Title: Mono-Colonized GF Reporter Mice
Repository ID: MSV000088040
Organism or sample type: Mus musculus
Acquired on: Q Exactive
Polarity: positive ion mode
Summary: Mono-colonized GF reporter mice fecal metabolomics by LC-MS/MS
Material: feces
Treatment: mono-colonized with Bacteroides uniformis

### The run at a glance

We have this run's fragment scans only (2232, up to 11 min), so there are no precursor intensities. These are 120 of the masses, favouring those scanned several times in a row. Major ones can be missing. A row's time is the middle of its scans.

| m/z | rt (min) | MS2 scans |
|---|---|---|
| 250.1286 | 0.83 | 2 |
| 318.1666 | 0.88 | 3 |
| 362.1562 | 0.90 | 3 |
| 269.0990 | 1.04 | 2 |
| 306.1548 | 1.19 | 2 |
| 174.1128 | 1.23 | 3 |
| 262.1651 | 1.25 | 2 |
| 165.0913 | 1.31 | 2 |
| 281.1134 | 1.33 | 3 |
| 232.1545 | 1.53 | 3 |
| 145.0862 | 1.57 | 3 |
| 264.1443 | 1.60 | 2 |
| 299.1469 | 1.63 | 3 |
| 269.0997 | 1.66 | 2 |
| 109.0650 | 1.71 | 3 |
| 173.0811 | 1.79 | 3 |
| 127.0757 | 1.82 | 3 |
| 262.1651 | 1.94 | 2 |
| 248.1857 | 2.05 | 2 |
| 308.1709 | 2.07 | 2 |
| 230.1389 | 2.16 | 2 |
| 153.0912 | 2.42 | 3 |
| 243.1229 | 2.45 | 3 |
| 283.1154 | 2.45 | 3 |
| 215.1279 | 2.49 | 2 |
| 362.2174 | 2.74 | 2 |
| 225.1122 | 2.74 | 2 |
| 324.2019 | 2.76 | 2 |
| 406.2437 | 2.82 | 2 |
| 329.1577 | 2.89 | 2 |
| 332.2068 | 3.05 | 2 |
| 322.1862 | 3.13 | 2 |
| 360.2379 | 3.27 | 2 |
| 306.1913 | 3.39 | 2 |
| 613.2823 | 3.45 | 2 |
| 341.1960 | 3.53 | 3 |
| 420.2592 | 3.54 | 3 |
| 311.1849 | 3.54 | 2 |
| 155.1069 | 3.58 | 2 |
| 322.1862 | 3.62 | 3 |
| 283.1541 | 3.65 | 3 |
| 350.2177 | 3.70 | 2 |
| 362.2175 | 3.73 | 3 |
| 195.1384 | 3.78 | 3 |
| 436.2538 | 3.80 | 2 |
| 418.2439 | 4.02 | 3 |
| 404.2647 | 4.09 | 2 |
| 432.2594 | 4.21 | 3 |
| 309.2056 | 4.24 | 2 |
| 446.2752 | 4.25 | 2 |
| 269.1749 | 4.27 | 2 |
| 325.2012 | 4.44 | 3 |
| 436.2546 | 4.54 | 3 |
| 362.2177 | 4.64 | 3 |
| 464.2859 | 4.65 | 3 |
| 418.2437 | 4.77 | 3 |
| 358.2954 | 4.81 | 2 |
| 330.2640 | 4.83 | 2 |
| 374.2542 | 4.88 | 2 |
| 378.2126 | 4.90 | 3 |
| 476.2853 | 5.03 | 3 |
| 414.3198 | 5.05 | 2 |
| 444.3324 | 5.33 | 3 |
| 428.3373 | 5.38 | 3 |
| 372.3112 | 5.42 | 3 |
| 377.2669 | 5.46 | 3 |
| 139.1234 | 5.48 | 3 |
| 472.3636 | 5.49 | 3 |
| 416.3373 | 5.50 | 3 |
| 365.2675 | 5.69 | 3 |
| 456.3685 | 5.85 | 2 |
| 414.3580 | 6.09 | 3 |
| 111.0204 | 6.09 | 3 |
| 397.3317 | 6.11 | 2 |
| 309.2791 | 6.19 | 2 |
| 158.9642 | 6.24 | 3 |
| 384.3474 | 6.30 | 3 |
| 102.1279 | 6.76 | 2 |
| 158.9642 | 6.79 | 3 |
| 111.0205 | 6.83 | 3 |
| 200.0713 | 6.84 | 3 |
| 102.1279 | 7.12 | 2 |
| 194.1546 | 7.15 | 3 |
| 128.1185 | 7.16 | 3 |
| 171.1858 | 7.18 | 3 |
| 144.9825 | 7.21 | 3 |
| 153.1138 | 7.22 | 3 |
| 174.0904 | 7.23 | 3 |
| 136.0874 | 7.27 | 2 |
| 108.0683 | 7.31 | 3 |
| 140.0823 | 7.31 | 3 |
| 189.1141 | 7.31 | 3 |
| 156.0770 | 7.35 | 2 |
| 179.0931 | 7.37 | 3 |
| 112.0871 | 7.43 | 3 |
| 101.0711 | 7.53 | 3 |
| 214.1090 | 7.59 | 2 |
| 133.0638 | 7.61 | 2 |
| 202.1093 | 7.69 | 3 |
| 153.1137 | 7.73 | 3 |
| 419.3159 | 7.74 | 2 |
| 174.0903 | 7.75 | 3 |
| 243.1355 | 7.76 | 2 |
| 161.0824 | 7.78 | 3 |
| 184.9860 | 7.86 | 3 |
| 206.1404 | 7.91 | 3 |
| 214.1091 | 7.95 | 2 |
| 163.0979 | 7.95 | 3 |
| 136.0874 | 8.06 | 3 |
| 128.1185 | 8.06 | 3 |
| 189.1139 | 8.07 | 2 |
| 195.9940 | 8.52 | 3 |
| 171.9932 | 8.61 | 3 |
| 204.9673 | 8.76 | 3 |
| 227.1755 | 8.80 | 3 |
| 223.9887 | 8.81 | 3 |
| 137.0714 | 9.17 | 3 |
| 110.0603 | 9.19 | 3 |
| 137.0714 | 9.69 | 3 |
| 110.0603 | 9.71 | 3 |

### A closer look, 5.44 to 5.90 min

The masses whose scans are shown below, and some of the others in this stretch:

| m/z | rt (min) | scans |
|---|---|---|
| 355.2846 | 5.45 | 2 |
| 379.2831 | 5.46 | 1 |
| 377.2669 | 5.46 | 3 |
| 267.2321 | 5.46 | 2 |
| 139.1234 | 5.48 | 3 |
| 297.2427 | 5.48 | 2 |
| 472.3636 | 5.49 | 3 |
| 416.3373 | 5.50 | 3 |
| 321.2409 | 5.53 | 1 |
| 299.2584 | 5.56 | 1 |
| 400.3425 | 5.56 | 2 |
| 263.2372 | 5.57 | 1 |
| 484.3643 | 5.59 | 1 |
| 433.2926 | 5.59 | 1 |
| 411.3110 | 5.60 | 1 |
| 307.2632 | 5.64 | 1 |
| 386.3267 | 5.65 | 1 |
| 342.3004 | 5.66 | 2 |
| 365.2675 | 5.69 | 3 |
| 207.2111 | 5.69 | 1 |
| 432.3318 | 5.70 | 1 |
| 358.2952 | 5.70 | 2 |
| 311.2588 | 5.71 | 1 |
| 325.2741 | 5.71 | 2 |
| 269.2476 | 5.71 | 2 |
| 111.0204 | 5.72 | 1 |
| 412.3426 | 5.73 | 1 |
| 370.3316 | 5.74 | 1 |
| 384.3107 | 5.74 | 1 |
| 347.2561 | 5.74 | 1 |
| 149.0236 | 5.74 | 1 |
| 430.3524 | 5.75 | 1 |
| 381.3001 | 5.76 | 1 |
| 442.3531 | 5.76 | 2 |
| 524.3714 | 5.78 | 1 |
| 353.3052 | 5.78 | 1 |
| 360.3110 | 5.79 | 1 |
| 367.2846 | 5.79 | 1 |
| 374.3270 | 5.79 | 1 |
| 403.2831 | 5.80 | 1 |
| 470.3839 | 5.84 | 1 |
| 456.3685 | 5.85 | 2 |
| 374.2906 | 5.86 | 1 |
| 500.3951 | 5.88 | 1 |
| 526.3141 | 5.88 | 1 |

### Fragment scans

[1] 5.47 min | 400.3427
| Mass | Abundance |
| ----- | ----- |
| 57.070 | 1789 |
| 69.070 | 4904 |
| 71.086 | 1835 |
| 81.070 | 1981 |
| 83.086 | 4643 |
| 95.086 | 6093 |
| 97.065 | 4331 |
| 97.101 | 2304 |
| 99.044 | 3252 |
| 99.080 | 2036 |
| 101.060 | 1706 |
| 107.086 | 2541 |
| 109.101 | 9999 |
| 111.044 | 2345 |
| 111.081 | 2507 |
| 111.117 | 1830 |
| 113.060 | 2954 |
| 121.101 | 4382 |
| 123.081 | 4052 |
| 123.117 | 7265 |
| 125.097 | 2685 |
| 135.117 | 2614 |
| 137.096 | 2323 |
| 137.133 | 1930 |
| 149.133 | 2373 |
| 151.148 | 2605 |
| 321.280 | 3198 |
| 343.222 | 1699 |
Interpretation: Ion formula C23H46NO4+; adduct and structure open. Estimated probability 1.00.
Assigned peaks:
  57.070 = C4H9+
  69.070 = C5H9+
  71.086 = C5H11+
  81.070 = C6H9+
  83.086 = C6H11+
  95.086 = C7H11+
  97.065 = C6H9O+
  97.101 = C7H13+
  99.044 = C5H7O2+
  99.080 = C6H11O+
  101.060 = C5H9O2+
  107.086 = C8H11+
  109.101 = C8H13+
  111.044 = C6H7O2+
  111.081 = C7H11O+
  111.117 = C8H15+
  113.060 = C6H9O2+
  123.117 = C9H15+
  125.097 = C8H13O+
  135.117 = C10H15+
  137.133 = C10H17+
  149.133 = C11H17+
  151.148 = C11H19+
  321.280 = C21H37O2+

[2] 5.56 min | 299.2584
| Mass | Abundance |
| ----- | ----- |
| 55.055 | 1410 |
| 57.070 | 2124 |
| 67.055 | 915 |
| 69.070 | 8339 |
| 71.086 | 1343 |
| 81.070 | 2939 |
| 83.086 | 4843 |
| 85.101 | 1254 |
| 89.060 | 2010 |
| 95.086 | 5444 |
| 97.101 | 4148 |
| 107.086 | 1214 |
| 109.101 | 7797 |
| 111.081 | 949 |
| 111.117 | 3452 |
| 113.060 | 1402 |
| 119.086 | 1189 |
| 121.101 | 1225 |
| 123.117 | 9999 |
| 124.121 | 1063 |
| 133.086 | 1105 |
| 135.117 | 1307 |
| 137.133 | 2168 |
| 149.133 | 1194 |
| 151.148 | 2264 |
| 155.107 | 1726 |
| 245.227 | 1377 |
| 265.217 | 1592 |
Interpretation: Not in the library, but it fragments like FA 18:1 offset by +15.9949 = +O. Ion C18H35O3+, neutral C18H34O3. The link is tentative.
Assigned peaks:
  55.055 = C4H7+
  57.070 = C4H9+
  67.055 = C5H7+
  69.070 = C5H9+
  71.086 = C5H11+
  81.070 = C6H9+
  83.086 = C6H11+
  85.101 = C6H13+
  95.086 = C7H11+
  97.101 = C7H13+
  107.086 = C8H11+
  109.101 = C8H13+
  111.081 = C7H11O+
  111.117 = C8H15+
  113.060 = C6H9O2+
  119.086 = C9H11+
  123.117 = C9H15+
  135.117 = C10H15+
  137.133 = C10H17+
  149.133 = C11H17+
  151.148 = C11H19+
  155.107 = C9H15O2+
  265.217 = C17H29O2+

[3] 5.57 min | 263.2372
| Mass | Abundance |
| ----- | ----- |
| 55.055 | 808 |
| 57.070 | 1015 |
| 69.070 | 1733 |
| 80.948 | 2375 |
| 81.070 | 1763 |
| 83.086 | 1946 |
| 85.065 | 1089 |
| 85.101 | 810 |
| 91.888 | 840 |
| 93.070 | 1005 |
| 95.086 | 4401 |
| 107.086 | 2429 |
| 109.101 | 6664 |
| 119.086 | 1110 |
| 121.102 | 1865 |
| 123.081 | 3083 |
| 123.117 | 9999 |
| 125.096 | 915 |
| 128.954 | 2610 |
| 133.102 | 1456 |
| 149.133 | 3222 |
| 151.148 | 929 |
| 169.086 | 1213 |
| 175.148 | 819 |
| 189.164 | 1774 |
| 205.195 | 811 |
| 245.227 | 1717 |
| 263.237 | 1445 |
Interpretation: Ion formula C18H31O+; adduct and structure open. Estimated probability 1.00.
Assigned peaks:
  55.055 = C4H7+
  57.070 = C4H9+
  69.070 = C5H9+
  81.070 = C6H9+
  83.086 = C6H11+
  85.065 = C5H9O+
  85.101 = C6H13+
  93.070 = C7H9+
  95.086 = C7H11+
  107.086 = C8H11+
  109.101 = C8H13+
  119.086 = C9H11+
  123.117 = C9H15+
  125.096 = C8H13O+
  133.102 = C10H13+
  149.133 = C11H17+
  151.148 = C11H19+
  175.148 = C13H19+ loss of C5H12O
  189.164 = C14H21+ loss of C4H10O
  205.195 = C15H25+ loss of C3H6O
  245.227 = C18H29+ loss of H2O
  263.237 = precursor

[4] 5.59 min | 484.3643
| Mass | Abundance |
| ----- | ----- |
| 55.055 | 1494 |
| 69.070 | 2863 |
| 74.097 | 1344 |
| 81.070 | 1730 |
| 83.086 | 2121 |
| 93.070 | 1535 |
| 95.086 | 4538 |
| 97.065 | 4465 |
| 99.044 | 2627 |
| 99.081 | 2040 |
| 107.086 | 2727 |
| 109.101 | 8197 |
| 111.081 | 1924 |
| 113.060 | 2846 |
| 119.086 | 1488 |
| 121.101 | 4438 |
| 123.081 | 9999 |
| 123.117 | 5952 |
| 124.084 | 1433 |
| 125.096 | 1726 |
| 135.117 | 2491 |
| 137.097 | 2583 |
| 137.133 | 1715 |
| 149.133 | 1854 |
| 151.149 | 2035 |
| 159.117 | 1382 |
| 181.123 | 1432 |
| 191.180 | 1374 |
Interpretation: C27H50NO6+; most likely C27H46O6 as [M+NH4]+. No structure assigned. Estimated probability 0.85.
Assigned peaks:
  55.055 = C4H7+
  69.070 = C5H9+
  81.070 = C6H9+
  83.086 = C6H11+
  93.070 = C7H9+
  95.086 = C7H11+
  97.065 = C6H9O+
  99.044 = C5H7O2+
  99.081 = C6H11O+
  107.086 = C8H11+
  109.101 = C8H13+
  111.081 = C7H11O+
  113.060 = C6H9O2+
  119.086 = C9H11+
  123.117 = C9H15+
  125.096 = C8H13O+
  135.117 = C10H15+
  137.133 = C10H17+
  149.133 = C11H17+
  151.149 = C11H19+
  159.117 = C12H15+
  181.123 = C11H17O2+
  191.180 = C14H23+

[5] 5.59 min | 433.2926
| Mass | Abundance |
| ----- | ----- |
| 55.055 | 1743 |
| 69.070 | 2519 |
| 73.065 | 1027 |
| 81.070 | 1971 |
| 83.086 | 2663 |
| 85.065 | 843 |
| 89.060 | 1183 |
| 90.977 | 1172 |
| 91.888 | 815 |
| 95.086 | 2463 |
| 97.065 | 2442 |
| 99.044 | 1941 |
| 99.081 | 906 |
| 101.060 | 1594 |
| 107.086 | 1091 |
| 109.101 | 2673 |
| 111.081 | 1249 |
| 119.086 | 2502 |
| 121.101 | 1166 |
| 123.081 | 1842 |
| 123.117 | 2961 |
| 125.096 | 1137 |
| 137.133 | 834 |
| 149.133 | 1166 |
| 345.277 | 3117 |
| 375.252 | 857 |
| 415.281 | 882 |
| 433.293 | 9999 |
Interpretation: C24H42NaO5+; most likely C24H42O5 as [M+Na]+. No structure assigned. Estimated probability 0.90.
Assigned peaks:
  55.055 = C4H7+
  69.070 = C5H9+
  73.065 = C4H9O+
  81.070 = C6H9+
  83.086 = C6H11+
  85.065 = C5H9O+
  95.086 = C7H11+
  97.065 = C6H9O+
  99.044 = C5H7O2+
  99.081 = C6H11O+
  101.060 = C5H9O2+
  107.086 = C8H11+
  109.101 = C8H13+
  111.081 = C7H11O+
  119.086 = C9H11+
  123.117 = C9H15+
  125.096 = C8H13O+
  137.133 = C10H17+
  149.133 = C11H17+
  345.277 = C21H38NaO2+ loss of C3H4O3
  375.252 = C21H36NaO4+ loss of C3H6O
  433.293 = precursor

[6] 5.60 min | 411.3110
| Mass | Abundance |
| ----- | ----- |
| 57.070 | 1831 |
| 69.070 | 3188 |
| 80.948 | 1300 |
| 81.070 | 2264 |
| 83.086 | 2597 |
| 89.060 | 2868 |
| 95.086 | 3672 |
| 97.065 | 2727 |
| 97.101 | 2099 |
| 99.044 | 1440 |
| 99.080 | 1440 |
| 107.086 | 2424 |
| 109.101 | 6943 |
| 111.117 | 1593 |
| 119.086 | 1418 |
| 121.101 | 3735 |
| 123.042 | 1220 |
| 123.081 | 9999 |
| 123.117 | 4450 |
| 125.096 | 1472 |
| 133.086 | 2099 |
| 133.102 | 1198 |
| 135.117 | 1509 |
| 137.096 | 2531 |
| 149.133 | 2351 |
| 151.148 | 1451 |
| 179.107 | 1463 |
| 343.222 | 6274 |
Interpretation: Elutes with scan 5, and the two masses fit one molecule, C24H42O5, as [M+Na]+ there and [M+H]+ here. That would make the ion C24H43O5+.
Assigned peaks:
  57.070 = C4H9+
  69.070 = C5H9+
  81.070 = C6H9+
  83.086 = C6H11+
  95.086 = C7H11+
  97.065 = C6H9O+
  97.101 = C7H13+
  99.044 = C5H7O2+
  99.080 = C6H11O+
  107.086 = C8H11+
  109.101 = C8H13+
  111.117 = C8H15+
  119.086 = C9H11+
  123.117 = C9H15+
  125.096 = C8H13O+
  133.102 = C10H13+
  135.117 = C10H15+
  149.133 = C11H17+
  151.148 = C11H19+
  179.107 = C11H15O2+

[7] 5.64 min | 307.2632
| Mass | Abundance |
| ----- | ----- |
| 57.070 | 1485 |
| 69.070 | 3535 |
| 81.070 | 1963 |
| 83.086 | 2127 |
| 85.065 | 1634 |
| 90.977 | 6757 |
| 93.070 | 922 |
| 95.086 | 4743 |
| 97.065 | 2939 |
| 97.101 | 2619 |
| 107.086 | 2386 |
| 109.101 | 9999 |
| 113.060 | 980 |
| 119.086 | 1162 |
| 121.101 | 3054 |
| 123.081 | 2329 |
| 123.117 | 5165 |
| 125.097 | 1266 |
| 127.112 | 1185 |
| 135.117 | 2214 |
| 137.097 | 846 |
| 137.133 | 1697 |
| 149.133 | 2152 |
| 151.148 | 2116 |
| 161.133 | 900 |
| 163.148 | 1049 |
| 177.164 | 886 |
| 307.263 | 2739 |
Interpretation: Ion formula C20H35O2+; adduct and structure open. Estimated probability 1.00.
Assigned peaks:
  57.070 = C4H9+
  69.070 = C5H9+
  81.070 = C6H9+
  83.086 = C6H11+
  85.065 = C5H9O+
  93.070 = C7H9+
  95.086 = C7H11+
  97.065 = C6H9O+
  97.101 = C7H13+
  107.086 = C8H11+
  109.101 = C8H13+
  113.060 = C6H9O2+
  119.086 = C9H11+
  123.117 = C9H15+
  125.097 = C8H13O+
  127.112 = C8H15O+
  135.117 = C10H15+
  137.133 = C10H17+
  149.133 = C11H17+
  151.148 = C11H19+
  161.133 = C12H17+
  163.148 = C12H19+
  177.164 = C13H21+
  307.263 = precursor

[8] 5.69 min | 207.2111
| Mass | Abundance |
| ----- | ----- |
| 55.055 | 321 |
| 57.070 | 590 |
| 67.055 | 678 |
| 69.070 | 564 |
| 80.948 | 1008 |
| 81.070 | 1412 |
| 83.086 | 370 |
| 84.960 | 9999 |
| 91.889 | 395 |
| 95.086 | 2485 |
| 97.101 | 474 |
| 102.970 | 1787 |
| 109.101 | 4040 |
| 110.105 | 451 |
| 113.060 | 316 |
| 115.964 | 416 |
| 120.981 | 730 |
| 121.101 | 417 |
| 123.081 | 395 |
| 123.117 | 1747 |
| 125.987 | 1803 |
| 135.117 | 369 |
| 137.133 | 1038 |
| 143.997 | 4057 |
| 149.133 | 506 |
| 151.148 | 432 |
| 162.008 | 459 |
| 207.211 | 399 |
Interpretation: Ion formula probably C15H27+. The call may need more than this one scan. Some main peaks are unassigned, so the spectrum may be mixed.

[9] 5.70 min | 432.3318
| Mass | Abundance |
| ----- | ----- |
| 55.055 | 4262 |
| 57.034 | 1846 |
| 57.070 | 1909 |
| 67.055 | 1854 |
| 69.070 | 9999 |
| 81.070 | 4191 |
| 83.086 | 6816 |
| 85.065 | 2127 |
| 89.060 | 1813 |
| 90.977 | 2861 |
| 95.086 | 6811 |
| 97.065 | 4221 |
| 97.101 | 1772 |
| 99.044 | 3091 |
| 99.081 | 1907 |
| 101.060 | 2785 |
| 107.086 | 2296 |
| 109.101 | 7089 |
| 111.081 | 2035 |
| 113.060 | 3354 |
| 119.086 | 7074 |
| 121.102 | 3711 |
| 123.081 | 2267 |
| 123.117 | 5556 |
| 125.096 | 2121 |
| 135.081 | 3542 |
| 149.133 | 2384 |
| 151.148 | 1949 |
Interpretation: Ion formula C23H46NO6+; adduct and structure open. Estimated probability 0.97.
Assigned peaks:
  55.055 = C4H7+
  57.034 = C3H5O+
  57.070 = C4H9+
  67.055 = C5H7+
  69.070 = C5H9+
  81.070 = C6H9+
  83.086 = C6H11+
  85.065 = C5H9O+
  95.086 = C7H11+
  97.065 = C6H9O+
  97.101 = C7H13+
  99.044 = C5H7O2+
  99.081 = C6H11O+
  101.060 = C5H9O2+
  107.086 = C8H11+
  109.101 = C8H13+
  111.081 = C7H11O+
  113.060 = C6H9O2+
  119.086 = C9H11+
  123.117 = C9H15+
  125.096 = C8H13O+
  135.081 = C9H11O+
  149.133 = C11H17+
  151.148 = C11H19+

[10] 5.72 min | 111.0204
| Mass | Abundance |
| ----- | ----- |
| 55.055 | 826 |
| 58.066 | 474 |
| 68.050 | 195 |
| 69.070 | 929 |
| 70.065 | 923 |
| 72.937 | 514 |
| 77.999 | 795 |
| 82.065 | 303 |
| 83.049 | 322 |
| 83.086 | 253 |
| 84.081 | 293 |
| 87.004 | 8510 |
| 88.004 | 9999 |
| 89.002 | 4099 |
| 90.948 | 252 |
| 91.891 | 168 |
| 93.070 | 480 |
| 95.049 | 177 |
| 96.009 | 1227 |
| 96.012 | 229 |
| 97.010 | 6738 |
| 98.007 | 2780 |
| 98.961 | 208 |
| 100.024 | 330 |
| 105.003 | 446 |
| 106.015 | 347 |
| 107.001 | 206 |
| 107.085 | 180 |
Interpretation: Formula: undetermined. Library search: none.

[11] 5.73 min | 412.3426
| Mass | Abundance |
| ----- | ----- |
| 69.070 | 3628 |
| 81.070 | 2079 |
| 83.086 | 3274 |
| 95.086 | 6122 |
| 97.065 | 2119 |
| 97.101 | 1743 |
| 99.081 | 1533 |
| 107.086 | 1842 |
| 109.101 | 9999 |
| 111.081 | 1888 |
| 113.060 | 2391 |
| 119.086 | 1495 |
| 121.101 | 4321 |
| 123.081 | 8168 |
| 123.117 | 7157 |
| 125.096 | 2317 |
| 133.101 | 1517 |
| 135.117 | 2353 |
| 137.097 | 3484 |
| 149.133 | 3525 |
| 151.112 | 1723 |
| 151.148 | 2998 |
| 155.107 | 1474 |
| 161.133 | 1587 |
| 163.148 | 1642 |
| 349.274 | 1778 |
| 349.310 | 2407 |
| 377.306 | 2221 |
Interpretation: Ion formula C24H46NO4+; adduct and structure open. Estimated probability 1.00.
Assigned peaks:
  69.070 = C5H9+
  81.070 = C6H9+
  83.086 = C6H11+
  95.086 = C7H11+
  97.065 = C6H9O+
  97.101 = C7H13+
  99.081 = C6H11O+
  107.086 = C8H11+
  109.101 = C8H13+
  111.081 = C7H11O+
  113.060 = C6H9O2+
  119.086 = C9H11+
  123.117 = C9H15+
  125.096 = C8H13O+
  133.101 = C10H13+
  135.117 = C10H15+
  149.133 = C11H17+
  151.112 = C10H15O+
  151.148 = C11H19+
  155.107 = C9H15O2+
  161.133 = C12H17+
  163.148 = C12H19+
  349.274 = C22H37O3+
  349.310 = C23H41O2+ loss of CH5NO2
  377.306 = C24H41O3+ loss of H2O + NH3

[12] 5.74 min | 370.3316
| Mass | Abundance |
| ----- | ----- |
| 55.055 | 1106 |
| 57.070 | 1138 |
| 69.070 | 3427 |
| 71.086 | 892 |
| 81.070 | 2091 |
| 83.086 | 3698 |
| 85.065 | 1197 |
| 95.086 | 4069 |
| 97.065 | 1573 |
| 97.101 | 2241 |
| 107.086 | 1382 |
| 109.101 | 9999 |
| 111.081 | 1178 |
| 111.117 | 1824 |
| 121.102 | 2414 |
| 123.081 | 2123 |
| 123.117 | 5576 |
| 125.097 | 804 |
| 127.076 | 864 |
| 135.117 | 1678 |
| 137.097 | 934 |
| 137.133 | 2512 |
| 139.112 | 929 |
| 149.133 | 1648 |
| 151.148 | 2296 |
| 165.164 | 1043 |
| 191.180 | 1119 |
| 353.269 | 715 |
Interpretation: C22H44NO3+; most likely C22H40O3 as [M+NH4]+. No structure assigned. Estimated probability 0.95.
Assigned peaks:
  55.055 = C4H7+
  57.070 = C4H9+
  69.070 = C5H9+
  71.086 = C5H11+
  81.070 = C6H9+
  83.086 = C6H11+
  85.065 = C5H9O+
  95.086 = C7H11+
  97.065 = C6H9O+
  97.101 = C7H13+
  107.086 = C8H11+
  109.101 = C8H13+
  111.081 = C7H11O+
  111.117 = C8H15+
  123.117 = C9H15+
  125.097 = C8H13O+
  127.076 = C7H11O2+
  135.117 = C10H15+
  137.133 = C10H17+
  139.112 = C9H15O+
  149.133 = C11H17+
  151.148 = C11H19+
  165.164 = C12H21+
  191.180 = C14H23+

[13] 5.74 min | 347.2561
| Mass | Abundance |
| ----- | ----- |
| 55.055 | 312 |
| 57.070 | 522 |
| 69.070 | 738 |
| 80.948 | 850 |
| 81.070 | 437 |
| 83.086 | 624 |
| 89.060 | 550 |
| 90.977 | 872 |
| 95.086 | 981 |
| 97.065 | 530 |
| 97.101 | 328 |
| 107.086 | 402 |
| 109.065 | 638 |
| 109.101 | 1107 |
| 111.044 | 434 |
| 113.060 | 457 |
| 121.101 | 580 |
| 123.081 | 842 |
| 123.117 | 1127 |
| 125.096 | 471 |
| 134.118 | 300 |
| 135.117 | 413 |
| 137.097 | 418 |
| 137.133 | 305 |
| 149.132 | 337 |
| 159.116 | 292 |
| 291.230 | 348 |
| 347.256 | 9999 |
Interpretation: C20H36NaO3+; most likely C20H36O3 as [M+Na]+. No structure assigned. Another ion of the same compound would help confirm this. Estimated probability 0.90.
Assigned peaks:
  55.055 = C4H7+
  57.070 = C4H9+
  69.070 = C5H9+
  81.070 = C6H9+
  83.086 = C6H11+
  95.086 = C7H11+
  97.065 = C6H9O+
  97.101 = C7H13+
  107.086 = C8H11+
  109.065 = C7H9O+
  109.101 = C8H13+
  111.044 = C6H7O2+
  113.060 = C6H9O2+
  123.117 = C9H15+
  125.096 = C8H13O+
  135.117 = C10H15+
  137.133 = C10H17+
  149.132 = C11H17+
  159.116 = C12H15+
  291.230 = C17H32NaO2+ loss of C3H4O
  347.256 = precursor

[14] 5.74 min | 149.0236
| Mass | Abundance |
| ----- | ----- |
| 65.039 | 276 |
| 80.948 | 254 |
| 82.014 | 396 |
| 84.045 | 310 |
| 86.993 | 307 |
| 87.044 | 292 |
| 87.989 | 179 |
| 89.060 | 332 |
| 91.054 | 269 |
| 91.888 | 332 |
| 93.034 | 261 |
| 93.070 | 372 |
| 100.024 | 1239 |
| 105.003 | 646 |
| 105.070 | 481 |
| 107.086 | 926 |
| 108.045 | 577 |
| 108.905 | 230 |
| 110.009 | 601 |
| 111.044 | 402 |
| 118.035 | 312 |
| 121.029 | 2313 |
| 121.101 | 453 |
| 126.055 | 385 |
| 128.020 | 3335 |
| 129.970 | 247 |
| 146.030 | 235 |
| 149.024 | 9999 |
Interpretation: Ion formula C8H5O3+; adduct and structure open. A better scan would help confirm this.

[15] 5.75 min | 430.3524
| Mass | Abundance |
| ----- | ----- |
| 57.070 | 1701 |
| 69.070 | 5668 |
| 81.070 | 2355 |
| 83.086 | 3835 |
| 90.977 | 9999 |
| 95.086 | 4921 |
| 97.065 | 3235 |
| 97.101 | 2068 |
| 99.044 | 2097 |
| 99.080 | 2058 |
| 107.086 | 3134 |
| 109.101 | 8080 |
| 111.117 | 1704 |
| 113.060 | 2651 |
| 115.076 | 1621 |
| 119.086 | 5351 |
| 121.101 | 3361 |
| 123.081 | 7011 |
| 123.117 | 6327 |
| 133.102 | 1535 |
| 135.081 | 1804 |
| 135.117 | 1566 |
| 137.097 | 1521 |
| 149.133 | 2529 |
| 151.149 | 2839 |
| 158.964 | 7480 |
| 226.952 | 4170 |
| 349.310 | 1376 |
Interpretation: C24H48NO5+; most likely C24H44O5 as [M+NH4]+. No structure assigned. Estimated probability 0.86.
Assigned peaks:
  57.070 = C4H9+
  69.070 = C5H9+
  81.070 = C6H9+
  83.086 = C6H11+
  95.086 = C7H11+
  97.065 = C6H9O+
  97.101 = C7H13+
  99.044 = C5H7O2+
  99.080 = C6H11O+
  107.086 = C8H11+
  109.101 = C8H13+
  111.117 = C8H15+
  113.060 = C6H9O2+
  115.076 = C6H11O2+
  119.086 = C9H11+
  123.117 = C9H15+
  133.102 = C10H13+
  135.081 = C9H11O+
  135.117 = C10H15+
  149.133 = C11H17+
  151.149 = C11H19+
  349.310 = C23H41O2+

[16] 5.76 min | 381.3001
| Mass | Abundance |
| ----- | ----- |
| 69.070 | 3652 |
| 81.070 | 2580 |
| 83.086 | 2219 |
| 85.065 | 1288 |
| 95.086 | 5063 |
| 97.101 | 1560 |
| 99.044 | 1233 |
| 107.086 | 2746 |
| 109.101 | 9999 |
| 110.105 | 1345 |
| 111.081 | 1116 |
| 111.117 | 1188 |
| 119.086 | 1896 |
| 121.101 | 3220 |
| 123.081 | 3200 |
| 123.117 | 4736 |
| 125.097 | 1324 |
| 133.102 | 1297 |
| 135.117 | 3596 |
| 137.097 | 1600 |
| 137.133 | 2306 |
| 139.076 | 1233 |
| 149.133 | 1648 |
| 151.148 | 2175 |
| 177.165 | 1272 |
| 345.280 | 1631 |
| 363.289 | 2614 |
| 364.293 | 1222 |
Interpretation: Ion formula C23H41O4+; adduct and structure open. Estimated probability 1.00.
Assigned peaks:
  69.070 = C5H9+
  81.070 = C6H9+
  83.086 = C6H11+
  85.065 = C5H9O+
  95.086 = C7H11+
  97.101 = C7H13+
  99.044 = C5H7O2+
  107.086 = C8H11+
  109.101 = C8H13+
  111.081 = C7H11O+
  111.117 = C8H15+
  119.086 = C9H11+
  123.117 = C9H15+
  125.097 = C8H13O+
  133.102 = C10H13+
  135.117 = C10H15+
  137.133 = C10H17+
  139.076 = C8H11O2+
  149.133 = C11H17+
  151.148 = C11H19+
  177.165 = C13H21+
  345.280 = C23H37O2+ loss of 2 H2O
  363.289 = C23H39O3+ loss of H2O

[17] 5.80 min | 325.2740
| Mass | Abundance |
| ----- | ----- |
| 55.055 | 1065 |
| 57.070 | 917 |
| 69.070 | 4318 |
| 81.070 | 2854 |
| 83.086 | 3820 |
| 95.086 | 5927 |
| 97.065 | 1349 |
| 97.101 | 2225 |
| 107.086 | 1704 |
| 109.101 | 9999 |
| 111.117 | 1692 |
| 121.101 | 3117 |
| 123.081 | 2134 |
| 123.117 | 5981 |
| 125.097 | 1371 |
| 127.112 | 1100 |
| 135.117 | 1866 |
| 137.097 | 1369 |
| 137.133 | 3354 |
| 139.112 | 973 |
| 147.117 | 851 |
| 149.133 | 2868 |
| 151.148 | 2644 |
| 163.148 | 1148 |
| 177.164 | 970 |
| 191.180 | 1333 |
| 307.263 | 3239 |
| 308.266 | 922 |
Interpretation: Appears at about the same time as scan 13, and together they fit one molecule, C20H36O3, as [M+Na]+ there and [M+H]+ here. The ion is then C20H37O3+.
Assigned peaks:
  55.055 = C4H7+
  57.070 = C4H9+
  69.070 = C5H9+
  81.070 = C6H9+
  83.086 = C6H11+
  95.086 = C7H11+
  97.065 = C6H9O+
  97.101 = C7H13+
  107.086 = C8H11+
  109.101 = C8H13+
  111.117 = C8H15+
  123.117 = C9H15+
  125.097 = C8H13O+
  127.112 = C8H15O+
  135.117 = C10H15+
  137.133 = C10H17+
  139.112 = C9H15O+
  147.117 = C11H15+
  149.133 = C11H17+
  151.148 = C11H19+
  163.148 = C12H19+
  177.164 = C13H21+
  191.180 = C14H23+
  307.263 = C20H35O2+ loss of H2O

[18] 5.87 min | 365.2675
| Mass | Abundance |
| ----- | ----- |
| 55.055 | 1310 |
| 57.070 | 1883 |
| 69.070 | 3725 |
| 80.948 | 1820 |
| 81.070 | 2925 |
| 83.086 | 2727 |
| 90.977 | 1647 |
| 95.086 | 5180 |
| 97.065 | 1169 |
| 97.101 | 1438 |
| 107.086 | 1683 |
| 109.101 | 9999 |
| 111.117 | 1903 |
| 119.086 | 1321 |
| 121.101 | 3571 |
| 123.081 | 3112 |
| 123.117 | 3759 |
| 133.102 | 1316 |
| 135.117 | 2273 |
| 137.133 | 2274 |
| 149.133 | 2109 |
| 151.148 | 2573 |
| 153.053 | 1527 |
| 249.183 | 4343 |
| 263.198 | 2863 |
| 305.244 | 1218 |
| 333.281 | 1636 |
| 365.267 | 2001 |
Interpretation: Ion formula C22H37O4+; adduct and structure open. May be an in-source fragment. Estimated probability 0.94.
Assigned peaks:
  55.055 = C4H7+
  57.070 = C4H9+
  69.070 = C5H9+
  81.070 = C6H9+
  83.086 = C6H11+
  95.086 = C7H11+
  97.065 = C6H9O+
  97.101 = C7H13+
  107.086 = C8H11+
  109.101 = C8H13+
  111.117 = C8H15+
  119.086 = C9H11+
  123.117 = C9H15+
  133.102 = C10H13+
  135.117 = C10H15+
  137.133 = C10H17+
  149.133 = C11H17+
  151.148 = C11H19+
  365.267 = precursor

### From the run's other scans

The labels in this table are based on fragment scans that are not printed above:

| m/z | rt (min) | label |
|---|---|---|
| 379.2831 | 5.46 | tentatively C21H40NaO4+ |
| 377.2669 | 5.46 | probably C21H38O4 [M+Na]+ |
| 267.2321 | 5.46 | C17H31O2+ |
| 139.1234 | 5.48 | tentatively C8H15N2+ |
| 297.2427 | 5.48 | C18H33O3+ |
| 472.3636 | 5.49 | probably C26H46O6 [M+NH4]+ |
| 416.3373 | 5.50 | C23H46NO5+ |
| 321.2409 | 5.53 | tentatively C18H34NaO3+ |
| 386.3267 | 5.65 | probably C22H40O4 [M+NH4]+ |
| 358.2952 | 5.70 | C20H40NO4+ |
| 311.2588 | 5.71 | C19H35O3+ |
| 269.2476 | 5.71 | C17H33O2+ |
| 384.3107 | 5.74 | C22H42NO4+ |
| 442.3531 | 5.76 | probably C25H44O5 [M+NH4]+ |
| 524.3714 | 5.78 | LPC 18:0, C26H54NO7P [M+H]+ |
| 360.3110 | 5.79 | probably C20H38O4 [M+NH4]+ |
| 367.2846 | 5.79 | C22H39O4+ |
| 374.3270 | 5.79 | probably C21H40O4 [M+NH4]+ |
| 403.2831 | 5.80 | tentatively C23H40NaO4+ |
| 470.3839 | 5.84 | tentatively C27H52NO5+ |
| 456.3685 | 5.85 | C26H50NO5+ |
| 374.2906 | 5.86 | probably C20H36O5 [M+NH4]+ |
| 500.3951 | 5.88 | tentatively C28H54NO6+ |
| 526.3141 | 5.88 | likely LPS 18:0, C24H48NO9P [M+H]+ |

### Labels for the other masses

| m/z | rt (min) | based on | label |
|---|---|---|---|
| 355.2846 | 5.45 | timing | probably [M+H]+ of the molecule that gives 377.2669 (C21H38O4) |
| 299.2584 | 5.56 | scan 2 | C18H35O3+ |
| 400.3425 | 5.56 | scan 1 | C23H46NO4+ |
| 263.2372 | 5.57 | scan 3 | C18H31O+ |
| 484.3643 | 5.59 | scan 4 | probably C27H46O6 [M+NH4]+ |
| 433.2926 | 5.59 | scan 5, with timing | probably [M+Na]+ of the molecule that gives 411.3110 (C24H42O5) |
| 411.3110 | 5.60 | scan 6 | probably C24H42O5 [M+H]+ |
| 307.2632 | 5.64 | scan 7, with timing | probably [M+H-H2O]+ of the molecule that gives 325.2741 (C20H36O3) |
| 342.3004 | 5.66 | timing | probably [M+NH4]+ of the molecule that gives 325.2741 (C20H36O3) |
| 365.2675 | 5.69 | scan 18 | probably C22H37O4+ |
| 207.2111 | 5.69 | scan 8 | tentatively C15H27+ (the spectrum may be mixed) |
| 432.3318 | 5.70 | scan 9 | C23H46NO6+ |
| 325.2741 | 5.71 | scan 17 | probably C20H36O3 [M+H]+ |
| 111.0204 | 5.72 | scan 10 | not assigned |
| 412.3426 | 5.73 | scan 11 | C24H46NO4+ |
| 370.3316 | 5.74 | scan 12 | probably C22H40O3 [M+NH4]+ |
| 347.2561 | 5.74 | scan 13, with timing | probably [M+Na]+ of the molecule that gives 325.2741 (C20H36O3) |
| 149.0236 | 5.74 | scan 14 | probably C8H5O3+ |
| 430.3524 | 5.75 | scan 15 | probably C24H44O5 [M+NH4]+ |
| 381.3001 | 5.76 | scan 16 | C23H41O4+ |
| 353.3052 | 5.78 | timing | probably [M+H]+ of the molecule that gives 370.3316 (C22H40O3) |

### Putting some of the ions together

- At 5.46 min, 2 masses probably come from one molecule, C21H38O4: 377.2669 [M+Na]+ and 355.2846 [M+H]+.
- At 5.60 min, 2 masses probably come from one molecule, C24H42O5: 411.3110 [M+H]+ and 433.2926 [M+Na]+.
- At 5.71 min, 4 masses probably come from one molecule, C20H36O3: 325.2741 [M+H]+, 347.2561 [M+Na]+, 342.3004 [M+NH4]+ and 307.2632 [M+H-H2O]+.
- At 5.74 min, 2 masses probably come from one molecule, C22H40O3: 370.3316 [M+NH4]+ and 353.3052 [M+H]+.